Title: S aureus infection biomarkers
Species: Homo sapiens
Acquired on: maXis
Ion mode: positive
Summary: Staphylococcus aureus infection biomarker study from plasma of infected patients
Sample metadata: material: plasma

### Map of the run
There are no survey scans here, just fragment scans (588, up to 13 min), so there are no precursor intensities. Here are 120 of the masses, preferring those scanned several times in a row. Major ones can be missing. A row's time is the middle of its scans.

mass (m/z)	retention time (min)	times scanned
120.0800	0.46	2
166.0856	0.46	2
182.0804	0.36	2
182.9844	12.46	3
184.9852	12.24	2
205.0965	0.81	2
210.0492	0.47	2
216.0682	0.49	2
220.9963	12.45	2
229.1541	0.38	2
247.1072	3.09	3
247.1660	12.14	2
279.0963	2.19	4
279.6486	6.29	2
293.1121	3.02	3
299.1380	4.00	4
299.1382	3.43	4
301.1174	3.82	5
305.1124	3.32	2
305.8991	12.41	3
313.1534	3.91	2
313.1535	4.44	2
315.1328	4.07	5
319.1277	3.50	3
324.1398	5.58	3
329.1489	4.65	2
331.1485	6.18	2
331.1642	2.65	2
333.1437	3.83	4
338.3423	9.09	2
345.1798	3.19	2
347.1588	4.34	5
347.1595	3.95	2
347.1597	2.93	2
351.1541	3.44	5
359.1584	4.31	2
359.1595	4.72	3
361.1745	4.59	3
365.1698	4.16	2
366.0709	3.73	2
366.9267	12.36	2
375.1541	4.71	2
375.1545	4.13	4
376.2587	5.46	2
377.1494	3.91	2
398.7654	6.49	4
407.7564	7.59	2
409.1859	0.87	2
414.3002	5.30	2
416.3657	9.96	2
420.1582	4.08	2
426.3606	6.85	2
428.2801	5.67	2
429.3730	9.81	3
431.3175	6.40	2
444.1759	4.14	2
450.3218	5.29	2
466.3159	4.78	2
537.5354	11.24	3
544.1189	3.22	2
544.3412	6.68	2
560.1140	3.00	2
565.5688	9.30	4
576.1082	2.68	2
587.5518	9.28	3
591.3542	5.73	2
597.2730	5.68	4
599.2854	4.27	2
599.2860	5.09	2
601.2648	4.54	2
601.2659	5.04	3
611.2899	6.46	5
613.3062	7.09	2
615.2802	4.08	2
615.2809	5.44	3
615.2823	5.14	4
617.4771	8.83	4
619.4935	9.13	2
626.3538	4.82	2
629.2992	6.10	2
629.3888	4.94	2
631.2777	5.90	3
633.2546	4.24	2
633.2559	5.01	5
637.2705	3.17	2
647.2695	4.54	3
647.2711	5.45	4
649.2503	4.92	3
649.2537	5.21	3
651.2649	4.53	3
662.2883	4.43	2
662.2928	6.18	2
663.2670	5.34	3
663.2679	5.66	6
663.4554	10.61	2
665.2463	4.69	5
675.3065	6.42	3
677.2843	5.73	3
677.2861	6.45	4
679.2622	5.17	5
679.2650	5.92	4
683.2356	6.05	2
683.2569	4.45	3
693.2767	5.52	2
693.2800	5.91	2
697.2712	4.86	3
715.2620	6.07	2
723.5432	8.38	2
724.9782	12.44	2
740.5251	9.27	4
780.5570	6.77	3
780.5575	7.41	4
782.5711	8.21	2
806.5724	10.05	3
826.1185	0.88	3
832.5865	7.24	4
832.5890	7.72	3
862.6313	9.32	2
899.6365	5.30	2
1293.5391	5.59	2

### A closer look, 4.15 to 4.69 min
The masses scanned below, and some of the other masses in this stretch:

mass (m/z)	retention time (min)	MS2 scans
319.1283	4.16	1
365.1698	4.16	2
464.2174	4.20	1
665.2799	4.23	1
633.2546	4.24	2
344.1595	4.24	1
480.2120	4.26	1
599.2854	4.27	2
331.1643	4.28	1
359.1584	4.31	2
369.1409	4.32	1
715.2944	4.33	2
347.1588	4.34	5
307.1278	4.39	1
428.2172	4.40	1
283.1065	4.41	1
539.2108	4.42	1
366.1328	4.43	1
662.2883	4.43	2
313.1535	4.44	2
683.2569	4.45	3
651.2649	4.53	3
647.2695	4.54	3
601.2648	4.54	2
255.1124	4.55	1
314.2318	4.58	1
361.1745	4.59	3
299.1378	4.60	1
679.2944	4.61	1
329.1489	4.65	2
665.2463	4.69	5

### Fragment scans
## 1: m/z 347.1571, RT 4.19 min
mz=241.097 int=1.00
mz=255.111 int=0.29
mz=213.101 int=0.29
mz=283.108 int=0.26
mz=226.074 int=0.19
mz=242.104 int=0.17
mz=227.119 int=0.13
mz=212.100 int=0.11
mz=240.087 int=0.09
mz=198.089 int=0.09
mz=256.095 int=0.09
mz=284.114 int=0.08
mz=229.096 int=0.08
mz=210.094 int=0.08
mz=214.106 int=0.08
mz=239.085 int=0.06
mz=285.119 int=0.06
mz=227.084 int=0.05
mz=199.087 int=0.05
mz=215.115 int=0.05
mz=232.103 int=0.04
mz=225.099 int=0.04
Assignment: Likely formula C18H22N2O5 ([M+H]+, ion C18H23N2O5+).
Peak assignments: 283.108 = C16H15N2O3+ | 256.095 = C15H14NO3+ | 255.111 = C15H15N2O2+ | 242.104 = C11H16NO5+ | 241.097 = C14H13N2O2+ | 240.087 = C11H14NO5+ | 229.096 = C13H13N2O2+ | 227.119 = C14H15N2O+ | 213.101 = C13H13N2O+ | 199.087 = C12H11N2O+ | 198.089 = C13H12NO+

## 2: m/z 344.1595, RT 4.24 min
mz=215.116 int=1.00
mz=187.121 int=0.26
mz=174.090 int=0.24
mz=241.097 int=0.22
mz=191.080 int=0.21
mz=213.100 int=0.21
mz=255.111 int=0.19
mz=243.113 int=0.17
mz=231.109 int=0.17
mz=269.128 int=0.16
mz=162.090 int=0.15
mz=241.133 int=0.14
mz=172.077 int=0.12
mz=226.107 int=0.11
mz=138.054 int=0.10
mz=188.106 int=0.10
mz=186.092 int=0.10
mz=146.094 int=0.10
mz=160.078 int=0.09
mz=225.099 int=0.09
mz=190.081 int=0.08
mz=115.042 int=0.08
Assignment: Tentatively COc1ccc2[nH]c3c(c2c1)CCN1C(=O)CN(CCO)C(=O)C31C or a related isomer (C18H21N3O4, [M+H]+).
Peak assignments: 269.128 = C16H17N2O2+ | 255.111 = C15H15N2O2+ | 243.113 = C14H15N2O2+ | 241.133 = C15H17N2O+ | 241.097 = C14H13N2O2+ | 226.107 = C11H16NO4+ | 215.116 = C13H15N2O+ | 191.080 = C10H11N2O2+ | 190.081 = C6H12N3O4+ | 188.106 = C12H14NO+ | 187.121 = C12H15N2+ | 186.092 = C12H12NO+ | 174.090 = C11H12NO+ | 172.077 = C11H10NO+ | 162.090 = C10H12NO+ | 138.054 = C7H8NO2+
Candidates for C18H21N3O4 [M+H]+, with the chance of each: 0.40 COc1ccc2[nH]c3c(c2c1)CCN1C(=O)CN(CCO)C(=O)C31C | 0.60 other

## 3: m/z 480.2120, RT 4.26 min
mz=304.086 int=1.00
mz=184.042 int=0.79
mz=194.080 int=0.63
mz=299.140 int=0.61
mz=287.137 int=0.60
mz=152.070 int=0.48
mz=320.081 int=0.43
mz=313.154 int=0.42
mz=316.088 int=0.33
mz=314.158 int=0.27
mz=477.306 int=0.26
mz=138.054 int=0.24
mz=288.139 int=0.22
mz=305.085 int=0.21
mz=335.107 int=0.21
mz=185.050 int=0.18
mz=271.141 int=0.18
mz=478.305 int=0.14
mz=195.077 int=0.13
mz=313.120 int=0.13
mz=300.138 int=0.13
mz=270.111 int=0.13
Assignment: Likely formula C26H29N3O6 ([M+H]+, ion C26H30N3O6+). Likely class: Tetrapyrroles and derivatives. This scan alone may not settle the call.
Peak assignments: 335.107 = C24H15O2+ | 314.158 = C15H24NO6+ | 300.138 = C21H18NO+ | 287.137 = C16H19N2O3+ | 195.077 = C9H11N2O3+ | 194.080 = C10H12NO3+ | 152.070 = C8H10NO2+ | 138.054 = C7H8NO2+
Candidates for C26H29N3O6 [M+H]+, with the chance of each: 0.18 C=CC1=C(C)C(=Cc2[nH]c(Cc3[nH]c(C=O)c(C)c3CCC(=O)O)c(CCC(=O)O)c2C)NC1=O | 0.15 C=CC1=C(C)C(=O)NC1=Cc1[nH]c(Cc2[nH]c(C=O)c(C)c2CCC(=O)O)c(CCC(=O)O)c1C | 0.67 other

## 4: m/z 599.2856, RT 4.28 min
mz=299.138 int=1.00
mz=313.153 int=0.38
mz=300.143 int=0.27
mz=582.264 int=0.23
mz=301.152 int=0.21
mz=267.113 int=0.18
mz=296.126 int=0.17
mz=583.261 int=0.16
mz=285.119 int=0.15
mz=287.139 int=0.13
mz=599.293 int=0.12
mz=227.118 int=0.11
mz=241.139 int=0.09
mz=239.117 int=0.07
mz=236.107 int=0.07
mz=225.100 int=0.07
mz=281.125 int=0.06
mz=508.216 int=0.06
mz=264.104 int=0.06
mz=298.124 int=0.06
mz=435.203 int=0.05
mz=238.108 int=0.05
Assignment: Likely formula C34H38N4O6 ([M+H]+, ion C34H39N4O6+). Likely class: Tetrapyrroles and derivatives.
Peak assignments: 582.264 = C34H36N3O6+ | 508.216 = C31H30N3O4+ | 299.138 = C17H19N2O3+ | 285.119 = C11H17N4O5+ | 267.113 = C16H15N2O2+ | 264.104 = C17H14NO2+ | 241.139 = C8H21N2O6+ | 239.117 = C15H15N2O+ | 238.108 = C12H16NO4+ | 236.107 = C16H14NO+ | 227.118 = C14H15N2O+

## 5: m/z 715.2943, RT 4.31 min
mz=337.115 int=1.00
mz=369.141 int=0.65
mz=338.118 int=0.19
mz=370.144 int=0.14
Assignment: Appears at about the same time as scan 1, and the two masses fit one molecule, C18H22N2O5, as [M+H]+ there and [2M+Na]+ here. From this scan alone: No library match. Tentative formulas, best first: C37H47O14+, score 0.19.

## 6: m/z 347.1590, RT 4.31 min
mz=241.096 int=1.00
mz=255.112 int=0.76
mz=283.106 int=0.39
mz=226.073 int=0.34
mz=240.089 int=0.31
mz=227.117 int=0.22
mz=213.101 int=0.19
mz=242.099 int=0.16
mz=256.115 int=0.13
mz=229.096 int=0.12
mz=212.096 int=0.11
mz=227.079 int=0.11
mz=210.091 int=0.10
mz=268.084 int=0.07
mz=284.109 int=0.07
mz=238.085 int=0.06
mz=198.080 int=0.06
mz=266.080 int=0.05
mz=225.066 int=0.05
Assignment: Likely formula C18H22N2O5 ([M+H]+, ion C18H23N2O5+).
Peak assignments: 283.106 = C16H15N2O3+ | 266.080 = C16H12NO3+ | 255.112 = C15H15N2O2+ | 241.096 = C14H13N2O2+ | 238.085 = C15H12NO2+ | 229.096 = C13H13N2O2+ | 227.117 = C14H15N2O+ | 213.101 = C13H13N2O+ | 210.091 = C14H12NO+

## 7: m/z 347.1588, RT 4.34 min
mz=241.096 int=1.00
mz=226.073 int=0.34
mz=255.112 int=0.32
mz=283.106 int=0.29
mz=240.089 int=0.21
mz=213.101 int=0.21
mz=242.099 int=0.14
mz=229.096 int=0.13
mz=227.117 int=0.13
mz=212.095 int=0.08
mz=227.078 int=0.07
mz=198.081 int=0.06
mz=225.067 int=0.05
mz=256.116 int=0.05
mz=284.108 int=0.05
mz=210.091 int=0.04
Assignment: Likely formula C18H22N2O5 ([M+H]+, ion C18H23N2O5+).
Peak assignments: 283.106 = C16H15N2O3+ | 255.112 = C15H15N2O2+ | 241.096 = C14H13N2O2+ | 229.096 = C13H13N2O2+ | 227.117 = C14H15N2O+ | 213.101 = C13H13N2O+ | 210.091 = C14H12NO+

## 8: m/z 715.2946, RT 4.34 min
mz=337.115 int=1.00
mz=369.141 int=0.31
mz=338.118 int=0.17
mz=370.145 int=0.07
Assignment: Appears at about the same time as scan 1, and the two masses fit one molecule, C18H22N2O5, as [M+H]+ there and [2M+Na]+ here. Without that clue: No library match. Tentative formulas, best first: C37H47O14+, score 0.15.

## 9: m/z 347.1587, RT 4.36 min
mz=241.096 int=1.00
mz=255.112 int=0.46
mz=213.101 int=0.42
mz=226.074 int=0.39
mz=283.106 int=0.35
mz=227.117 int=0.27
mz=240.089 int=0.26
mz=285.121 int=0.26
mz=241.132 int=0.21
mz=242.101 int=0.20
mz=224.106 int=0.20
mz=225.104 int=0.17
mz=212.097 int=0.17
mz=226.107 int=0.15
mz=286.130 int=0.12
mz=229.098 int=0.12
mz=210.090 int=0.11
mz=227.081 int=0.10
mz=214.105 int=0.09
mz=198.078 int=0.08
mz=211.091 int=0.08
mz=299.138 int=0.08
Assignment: Likely formula C18H22N2O5 ([M+H]+, ion C18H23N2O5+).
Peak assignments: 299.138 = C17H19N2O3+ | 285.121 = C16H17N2O3+ | 283.106 = C16H15N2O3+ | 255.112 = C15H15N2O2+ | 241.132 = C15H17N2O+ | 241.096 = C14H13N2O2+ | 229.098 = C13H13N2O2+ | 227.117 = C14H15N2O+ | 227.081 = C13H11N2O2+ | 226.107 = C11H16NO4+ | 225.104 = C14H13N2O+ | 224.106 = C15H14NO+ | 213.101 = C13H13N2O+ | 210.090 = C14H12NO+

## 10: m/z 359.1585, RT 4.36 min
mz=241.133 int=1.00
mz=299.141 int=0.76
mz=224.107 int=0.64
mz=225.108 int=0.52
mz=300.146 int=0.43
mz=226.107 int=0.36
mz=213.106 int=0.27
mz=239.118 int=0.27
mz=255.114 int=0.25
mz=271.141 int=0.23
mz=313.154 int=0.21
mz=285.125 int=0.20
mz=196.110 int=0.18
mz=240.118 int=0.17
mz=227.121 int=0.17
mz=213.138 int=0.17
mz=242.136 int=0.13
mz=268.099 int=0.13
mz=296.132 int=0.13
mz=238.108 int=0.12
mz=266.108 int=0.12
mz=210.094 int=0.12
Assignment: Likely formula C19H22N2O5 ([M+H]+, ion C19H23N2O5+). This scan alone may not settle the call.
Peak assignments: 313.154 = C18H21N2O3+ | 299.141 = C17H19N2O3+ | 285.125 = C16H17N2O3+ | 271.141 = C16H19N2O2+ | 255.114 = C15H15N2O2+ | 241.133 = C15H17N2O+ | 239.118 = C15H15N2O+ | 238.108 = C12H16NO4+ | 226.107 = C11H16NO4+ | 224.107 = C15H14NO+ | 213.138 = C14H17N2+ | 196.110 = C14H14N+

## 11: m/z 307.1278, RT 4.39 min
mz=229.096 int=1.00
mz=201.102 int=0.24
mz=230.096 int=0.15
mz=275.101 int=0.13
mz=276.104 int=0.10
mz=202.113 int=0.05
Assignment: Ion formula C15H19N2O5+; adduct and structure open.
Peak assignments: 275.101 = C14H15N2O4+ | 229.096 = C13H13N2O2+ | 201.102 = C12H13N2O+

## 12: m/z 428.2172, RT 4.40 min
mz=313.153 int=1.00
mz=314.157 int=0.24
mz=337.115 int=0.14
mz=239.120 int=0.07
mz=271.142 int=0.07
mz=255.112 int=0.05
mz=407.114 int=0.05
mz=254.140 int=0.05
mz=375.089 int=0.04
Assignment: Ion formula probably C23H30N3O5+.
Peak assignments: 313.153 = C18H21N2O3+ | 271.142 = C16H19N2O2+ | 255.112 = C15H15N2O2+ | 254.140 = C13H20NO4+ | 239.120 = C15H15N2O+

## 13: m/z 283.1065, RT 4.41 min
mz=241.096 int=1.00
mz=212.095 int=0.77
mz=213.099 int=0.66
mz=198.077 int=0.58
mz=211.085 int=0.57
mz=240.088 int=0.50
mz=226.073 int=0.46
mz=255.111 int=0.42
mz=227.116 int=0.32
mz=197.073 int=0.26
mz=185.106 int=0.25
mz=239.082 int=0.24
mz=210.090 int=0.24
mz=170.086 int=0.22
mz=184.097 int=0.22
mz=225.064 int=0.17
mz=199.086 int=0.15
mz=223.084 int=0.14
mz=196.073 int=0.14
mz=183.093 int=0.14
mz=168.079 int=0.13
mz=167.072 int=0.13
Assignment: Ion formula C16H15N2O3+; adduct and structure open.
Peak assignments: 255.111 = C15H15N2O2+ | 241.096 = C14H13N2O2+ | 239.082 = C14H11N2O2+ | 227.116 = C14H15N2O+ | 225.064 = C13H9N2O2+ | 223.084 = C14H11N2O+ | 213.099 = C13H13N2O+ | 211.085 = C13H11N2O+ | 210.090 = C14H12NO+ | 199.086 = C12H11N2O+ | 196.073 = C13H10NO+ | 185.106 = C12H13N2+ | 183.093 = C12H11N2+ | 168.079 = C12H10N+

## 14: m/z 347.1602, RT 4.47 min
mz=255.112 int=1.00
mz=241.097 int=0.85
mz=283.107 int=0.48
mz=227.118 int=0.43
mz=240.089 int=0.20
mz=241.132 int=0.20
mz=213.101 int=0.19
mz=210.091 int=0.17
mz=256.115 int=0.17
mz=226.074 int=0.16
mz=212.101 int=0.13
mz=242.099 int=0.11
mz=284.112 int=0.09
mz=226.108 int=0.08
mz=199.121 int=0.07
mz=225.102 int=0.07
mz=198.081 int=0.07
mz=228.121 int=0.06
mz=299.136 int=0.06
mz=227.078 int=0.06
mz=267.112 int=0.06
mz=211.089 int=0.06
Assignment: Likely formula C18H22N2O5 ([M+H]+, ion C18H23N2O5+).
Peak assignments: 299.136 = C17H19N2O3+ | 283.107 = C16H15N2O3+ | 267.112 = C16H15N2O2+ | 255.112 = C15H15N2O2+ | 241.132 = C15H17N2O+ | 241.097 = C14H13N2O2+ | 227.118 = C14H15N2O+ | 226.108 = C11H16NO4+ | 225.102 = C14H13N2O+ | 213.101 = C13H13N2O+ | 210.091 = C14H12NO+ | 199.121 = C13H15N2+

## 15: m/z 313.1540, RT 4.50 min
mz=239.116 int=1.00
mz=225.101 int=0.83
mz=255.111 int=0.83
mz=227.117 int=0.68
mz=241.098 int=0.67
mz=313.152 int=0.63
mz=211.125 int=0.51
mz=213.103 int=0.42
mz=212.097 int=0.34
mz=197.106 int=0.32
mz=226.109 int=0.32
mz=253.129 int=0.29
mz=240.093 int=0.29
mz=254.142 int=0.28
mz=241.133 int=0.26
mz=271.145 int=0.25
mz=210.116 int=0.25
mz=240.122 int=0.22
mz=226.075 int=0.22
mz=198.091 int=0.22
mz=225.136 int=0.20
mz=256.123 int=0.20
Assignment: Likely formula C18H20N2O3 ([M+H]+, ion C18H21N2O3+).
Peak assignments: 313.152 = precursor | 271.145 = C16H19N2O2+ | 255.111 = C15H15N2O2+ | 241.133 = C15H17N2O+ | 241.098 = C14H13N2O2+ | 239.116 = C15H15N2O+ | 227.117 = C14H15N2O+ | 225.101 = C14H13N2O+ | 213.103 = C13H13N2O+ | 211.125 = C14H15N2+ | 198.091 = C13H12NO+ | 197.106 = C13H13N2+

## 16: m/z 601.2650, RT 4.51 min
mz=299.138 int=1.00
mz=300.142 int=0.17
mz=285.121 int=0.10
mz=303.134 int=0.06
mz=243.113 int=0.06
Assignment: Ion formula C33H37N4O7+; adduct and structure open. Likely class: Tetrapyrroles and derivatives.
Peak assignments: 299.138 = C17H19N2O3+ | 243.113 = C14H15N2O2+

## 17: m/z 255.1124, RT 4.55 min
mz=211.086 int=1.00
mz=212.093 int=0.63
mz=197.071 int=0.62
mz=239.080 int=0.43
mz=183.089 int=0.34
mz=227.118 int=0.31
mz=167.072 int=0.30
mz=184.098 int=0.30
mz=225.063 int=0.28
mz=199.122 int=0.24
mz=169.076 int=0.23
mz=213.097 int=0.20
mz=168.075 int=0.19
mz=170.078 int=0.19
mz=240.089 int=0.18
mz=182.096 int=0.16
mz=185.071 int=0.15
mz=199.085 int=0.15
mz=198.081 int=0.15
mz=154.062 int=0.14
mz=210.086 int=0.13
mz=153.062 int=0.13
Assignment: Ion formula probably C15H15N2O2+.
Peak assignments: 239.080 = C14H11N2O2+ | 227.118 = C14H15N2O+ | 225.063 = C13H9N2O2+ | 211.086 = C13H11N2O+ | 199.122 = C13H15N2+ | 199.085 = C12H11N2O+ | 197.071 = C12H9N2O+ | 185.071 = C11H9N2O+ | 183.089 = C12H11N2+ | 182.096 = C13H12N+ | 169.076 = C11H9N2+
Candidates for C15H14N2O2 [M+H]+, with the chance of each: 0.23 Dehydrocrenatidine, C=Cc1ncc(OC)c2c1[nH]c1c(OC)cccc12 | 0.77 other

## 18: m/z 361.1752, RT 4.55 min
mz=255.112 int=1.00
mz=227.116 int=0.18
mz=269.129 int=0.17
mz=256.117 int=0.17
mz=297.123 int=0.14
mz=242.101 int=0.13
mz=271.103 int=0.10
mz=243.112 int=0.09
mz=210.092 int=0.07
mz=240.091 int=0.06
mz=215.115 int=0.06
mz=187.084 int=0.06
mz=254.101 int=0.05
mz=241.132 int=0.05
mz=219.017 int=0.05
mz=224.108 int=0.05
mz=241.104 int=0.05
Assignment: Likely formula C19H24N2O5 ([M+H]+, ion C19H25N2O5+). This scan alone may not settle the call.
Peak assignments: 297.123 = C17H17N2O3+ | 269.129 = C16H17N2O2+ | 255.112 = C15H15N2O2+ | 254.101 = C12H16NO5+ | 243.112 = C14H15N2O2+ | 242.101 = C11H16NO5+ | 241.132 = C15H17N2O+ | 241.104 = C12H17O5+ | 227.116 = C14H15N2O+ | 224.108 = C15H14NO+ | 210.092 = C14H12NO+

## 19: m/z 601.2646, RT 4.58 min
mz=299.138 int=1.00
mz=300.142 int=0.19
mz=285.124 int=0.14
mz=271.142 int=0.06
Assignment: Likely formula C33H36N4O7 ([M+H]+, ion C33H37N4O7+). Likely class: Tetrapyrroles and derivatives.
Peak assignments: 299.138 = C17H19N2O3+

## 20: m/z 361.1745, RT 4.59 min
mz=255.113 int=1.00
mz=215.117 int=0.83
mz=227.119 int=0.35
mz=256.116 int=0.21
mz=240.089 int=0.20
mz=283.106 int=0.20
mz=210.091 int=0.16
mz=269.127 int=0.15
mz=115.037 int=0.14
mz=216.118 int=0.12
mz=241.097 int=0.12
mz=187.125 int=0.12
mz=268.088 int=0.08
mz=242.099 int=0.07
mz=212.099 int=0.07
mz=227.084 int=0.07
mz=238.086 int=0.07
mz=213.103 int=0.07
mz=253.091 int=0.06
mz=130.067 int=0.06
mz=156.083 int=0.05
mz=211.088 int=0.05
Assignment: Likely formula C19H24N2O5 ([M+H]+, ion C19H25N2O5+). This scan alone may not settle the call.
Peak assignments: 283.106 = C16H15N2O3+ | 269.127 = C16H17N2O2+ | 255.113 = C15H15N2O2+ | 242.099 = C11H16NO5+ | 241.097 = C14H13N2O2+ | 227.119 = C14H15N2O+ | 227.084 = C18H11+ | 215.117 = C13H15N2O+ | 213.103 = C13H13N2O+ | 211.088 = C13H11N2O+ | 210.091 = C14H12NO+ | 130.067 = C9H8N+ | 115.037 = C5H7O3+

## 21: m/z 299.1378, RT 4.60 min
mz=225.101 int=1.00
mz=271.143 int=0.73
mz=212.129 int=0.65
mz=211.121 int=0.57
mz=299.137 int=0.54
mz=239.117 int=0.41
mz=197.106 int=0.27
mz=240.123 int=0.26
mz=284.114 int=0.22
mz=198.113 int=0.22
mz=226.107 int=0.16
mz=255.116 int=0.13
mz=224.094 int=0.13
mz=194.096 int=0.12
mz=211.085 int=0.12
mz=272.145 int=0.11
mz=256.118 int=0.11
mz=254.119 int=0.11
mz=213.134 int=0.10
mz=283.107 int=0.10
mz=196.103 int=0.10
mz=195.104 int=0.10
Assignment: Likely formula C17H18N2O3 ([M+H]+, ion C17H19N2O3+).
Peak assignments: 299.137 = precursor | 283.107 = C16H15N2O3+ | 271.143 = C16H19N2O2+ | 254.119 = C16H16NO2+ | 239.117 = C15H15N2O+ | 225.101 = C14H13N2O+ | 211.121 = C14H15N2+ | 211.085 = C13H11N2O+ | 197.106 = C13H13N2+ | 194.096 = C14H12N+

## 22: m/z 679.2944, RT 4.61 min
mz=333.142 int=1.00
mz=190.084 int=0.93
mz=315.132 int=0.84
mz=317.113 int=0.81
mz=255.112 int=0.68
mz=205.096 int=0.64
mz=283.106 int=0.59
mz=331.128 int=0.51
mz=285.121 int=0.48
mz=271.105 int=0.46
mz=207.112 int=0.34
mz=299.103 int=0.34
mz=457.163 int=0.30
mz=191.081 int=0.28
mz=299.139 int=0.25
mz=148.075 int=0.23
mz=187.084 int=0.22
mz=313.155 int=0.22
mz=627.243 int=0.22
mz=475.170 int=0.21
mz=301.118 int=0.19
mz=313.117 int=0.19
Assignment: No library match. Tentative formulas, best first: C29H47N2O16+, score 0.12.

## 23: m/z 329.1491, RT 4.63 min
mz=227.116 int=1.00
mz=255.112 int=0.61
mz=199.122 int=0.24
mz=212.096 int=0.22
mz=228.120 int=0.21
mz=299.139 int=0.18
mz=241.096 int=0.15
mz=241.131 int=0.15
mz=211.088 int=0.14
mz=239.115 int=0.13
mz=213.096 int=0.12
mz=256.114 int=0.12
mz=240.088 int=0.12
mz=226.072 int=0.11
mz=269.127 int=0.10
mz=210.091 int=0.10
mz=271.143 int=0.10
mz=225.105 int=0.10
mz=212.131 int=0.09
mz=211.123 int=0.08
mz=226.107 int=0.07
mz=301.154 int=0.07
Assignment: Likely formula C18H20N2O4 ([M+H]+, ion C18H21N2O4+).
Peak assignments: 301.154 = C17H21N2O3+ | 299.139 = C17H19N2O3+ | 271.143 = C16H19N2O2+ | 269.127 = C16H17N2O2+ | 255.112 = C15H15N2O2+ | 241.096 = C14H13N2O2+ | 239.115 = C15H15N2O+ | 227.116 = C14H15N2O+ | 226.107 = C11H16NO4+ | 211.123 = C14H15N2+ | 211.088 = C13H11N2O+ | 210.091 = C14H12NO+ | 199.122 = C13H15N2+
Candidates for C18H20N2O4 [M+H]+, with the chance of each: 0.18 C=CC1=C(C)C(=O)NC1=Cc1[nH]c(C=O)c(CCC(=O)OC)c1C | 0.06 C=CC1=C(C)C(=Cc2[nH]c(C=O)c(CCC(=O)OC)c2C)NC1=O | 0.03 CCC1=C2CCc3c([nH]c(C=O)c3CCC(=O)OC)C=C2NC1=O | 0.73 other

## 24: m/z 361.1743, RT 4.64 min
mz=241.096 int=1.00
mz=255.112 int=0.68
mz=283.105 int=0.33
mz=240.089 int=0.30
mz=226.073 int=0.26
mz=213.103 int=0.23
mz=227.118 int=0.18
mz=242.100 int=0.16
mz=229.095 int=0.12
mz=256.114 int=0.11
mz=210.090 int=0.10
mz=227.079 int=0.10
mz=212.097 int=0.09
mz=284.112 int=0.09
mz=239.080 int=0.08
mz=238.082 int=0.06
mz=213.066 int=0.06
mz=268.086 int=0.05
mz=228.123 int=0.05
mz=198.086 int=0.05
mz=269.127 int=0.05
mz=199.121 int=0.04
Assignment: Likely formula C19H24N2O5 ([M+H]+, ion C19H25N2O5+).
Peak assignments: 283.105 = C16H15N2O3+ | 269.127 = C16H17N2O2+ | 255.112 = C15H15N2O2+ | 241.096 = C14H13N2O2+ | 229.095 = C13H13N2O2+ | 227.118 = C14H15N2O+ | 227.079 = C13H11N2O2+ | 213.103 = C13H13N2O+ | 213.066 = C12H9N2O2+ | 210.090 = C14H12NO+ | 199.121 = C13H15N2+

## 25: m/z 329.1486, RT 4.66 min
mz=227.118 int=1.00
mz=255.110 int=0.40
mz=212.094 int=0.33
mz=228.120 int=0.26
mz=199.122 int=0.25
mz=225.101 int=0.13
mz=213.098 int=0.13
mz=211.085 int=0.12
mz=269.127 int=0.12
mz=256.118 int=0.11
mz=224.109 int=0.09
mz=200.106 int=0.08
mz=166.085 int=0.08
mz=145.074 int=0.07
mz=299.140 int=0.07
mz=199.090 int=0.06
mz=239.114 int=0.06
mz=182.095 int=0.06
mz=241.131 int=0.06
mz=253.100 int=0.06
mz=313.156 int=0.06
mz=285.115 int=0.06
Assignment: Likely formula C18H20N2O4 ([M+H]+, ion C18H21N2O4+).
Peak assignments: 299.140 = C17H19N2O3+ | 269.127 = C16H17N2O2+ | 255.110 = C15H15N2O2+ | 241.131 = C15H17N2O+ | 227.118 = C14H15N2O+ | 225.101 = C14H13N2O+ | 211.085 = C13H11N2O+ | 200.106 = C13H14NO+ | 199.122 = C13H15N2+ | 182.095 = C13H12N+ | 166.085 = C9H12NO2+ | 145.074 = C9H9N2+
Candidates for C18H20N2O4 [M+H]+, with the chance of each: 0.18 C=CC1=C(C)C(=O)NC1=Cc1[nH]c(C=O)c(CCC(=O)OC)c1C | 0.06 C=CC1=C(C)C(=Cc2[nH]c(C=O)c(CCC(=O)OC)c2C)NC1=O | 0.03 CCC1=C2CCc3c([nH]c(C=O)c3CCC(=O)OC)C=C2NC1=O | 0.73 other

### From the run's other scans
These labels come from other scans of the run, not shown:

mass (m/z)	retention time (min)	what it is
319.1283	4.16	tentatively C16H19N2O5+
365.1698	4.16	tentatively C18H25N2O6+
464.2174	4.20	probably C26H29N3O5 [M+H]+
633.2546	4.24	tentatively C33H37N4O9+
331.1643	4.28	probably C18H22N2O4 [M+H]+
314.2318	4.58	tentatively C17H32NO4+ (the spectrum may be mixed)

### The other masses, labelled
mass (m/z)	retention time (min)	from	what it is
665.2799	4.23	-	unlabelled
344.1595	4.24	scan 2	tentatively COc1ccc2[nH]c3c(c2c1)CCN1C(=O)CN(CCO)C(=O)C31C or an isomer, C18H21N3O4 [M+H]+
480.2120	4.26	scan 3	probably C26H29N3O6 [M+H]+
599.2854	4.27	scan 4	probably C34H38N4O6 [M+H]+
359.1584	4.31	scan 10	probably C19H22N2O5 [M+H]+
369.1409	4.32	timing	probably [M+Na]+ of the molecule that gives 347.1588 (C18H22N2O5)
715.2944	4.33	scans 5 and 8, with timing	probably [2M+Na]+ of the molecule that gives 347.1588 (C18H22N2O5)
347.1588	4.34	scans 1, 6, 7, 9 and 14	probably C18H22N2O5 [M+H]+
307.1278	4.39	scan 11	C15H19N2O5+
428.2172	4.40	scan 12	tentatively C23H30N3O5+
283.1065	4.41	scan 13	C16H15N2O3+
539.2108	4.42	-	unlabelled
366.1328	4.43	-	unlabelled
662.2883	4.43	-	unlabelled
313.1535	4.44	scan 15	probably C18H20N2O3 [M+H]+
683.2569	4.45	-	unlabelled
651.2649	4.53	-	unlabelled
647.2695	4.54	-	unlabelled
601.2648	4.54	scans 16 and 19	probably C33H36N4O7 [M+H]+
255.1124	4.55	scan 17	tentatively C15H15N2O2+
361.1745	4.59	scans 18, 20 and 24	probably C19H24N2O5 [M+H]+
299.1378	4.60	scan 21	probably C17H18N2O3 [M+H]+
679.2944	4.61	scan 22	unlabelled
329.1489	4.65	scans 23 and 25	probably C18H20N2O4 [M+H]+
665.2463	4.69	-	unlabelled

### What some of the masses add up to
- At 4.34 min, 3 masses probably come from one molecule, C18H22N2O5: 347.1588 [M+H]+, 369.1409 [M+Na]+ and 715.2944 [2M+Na]+.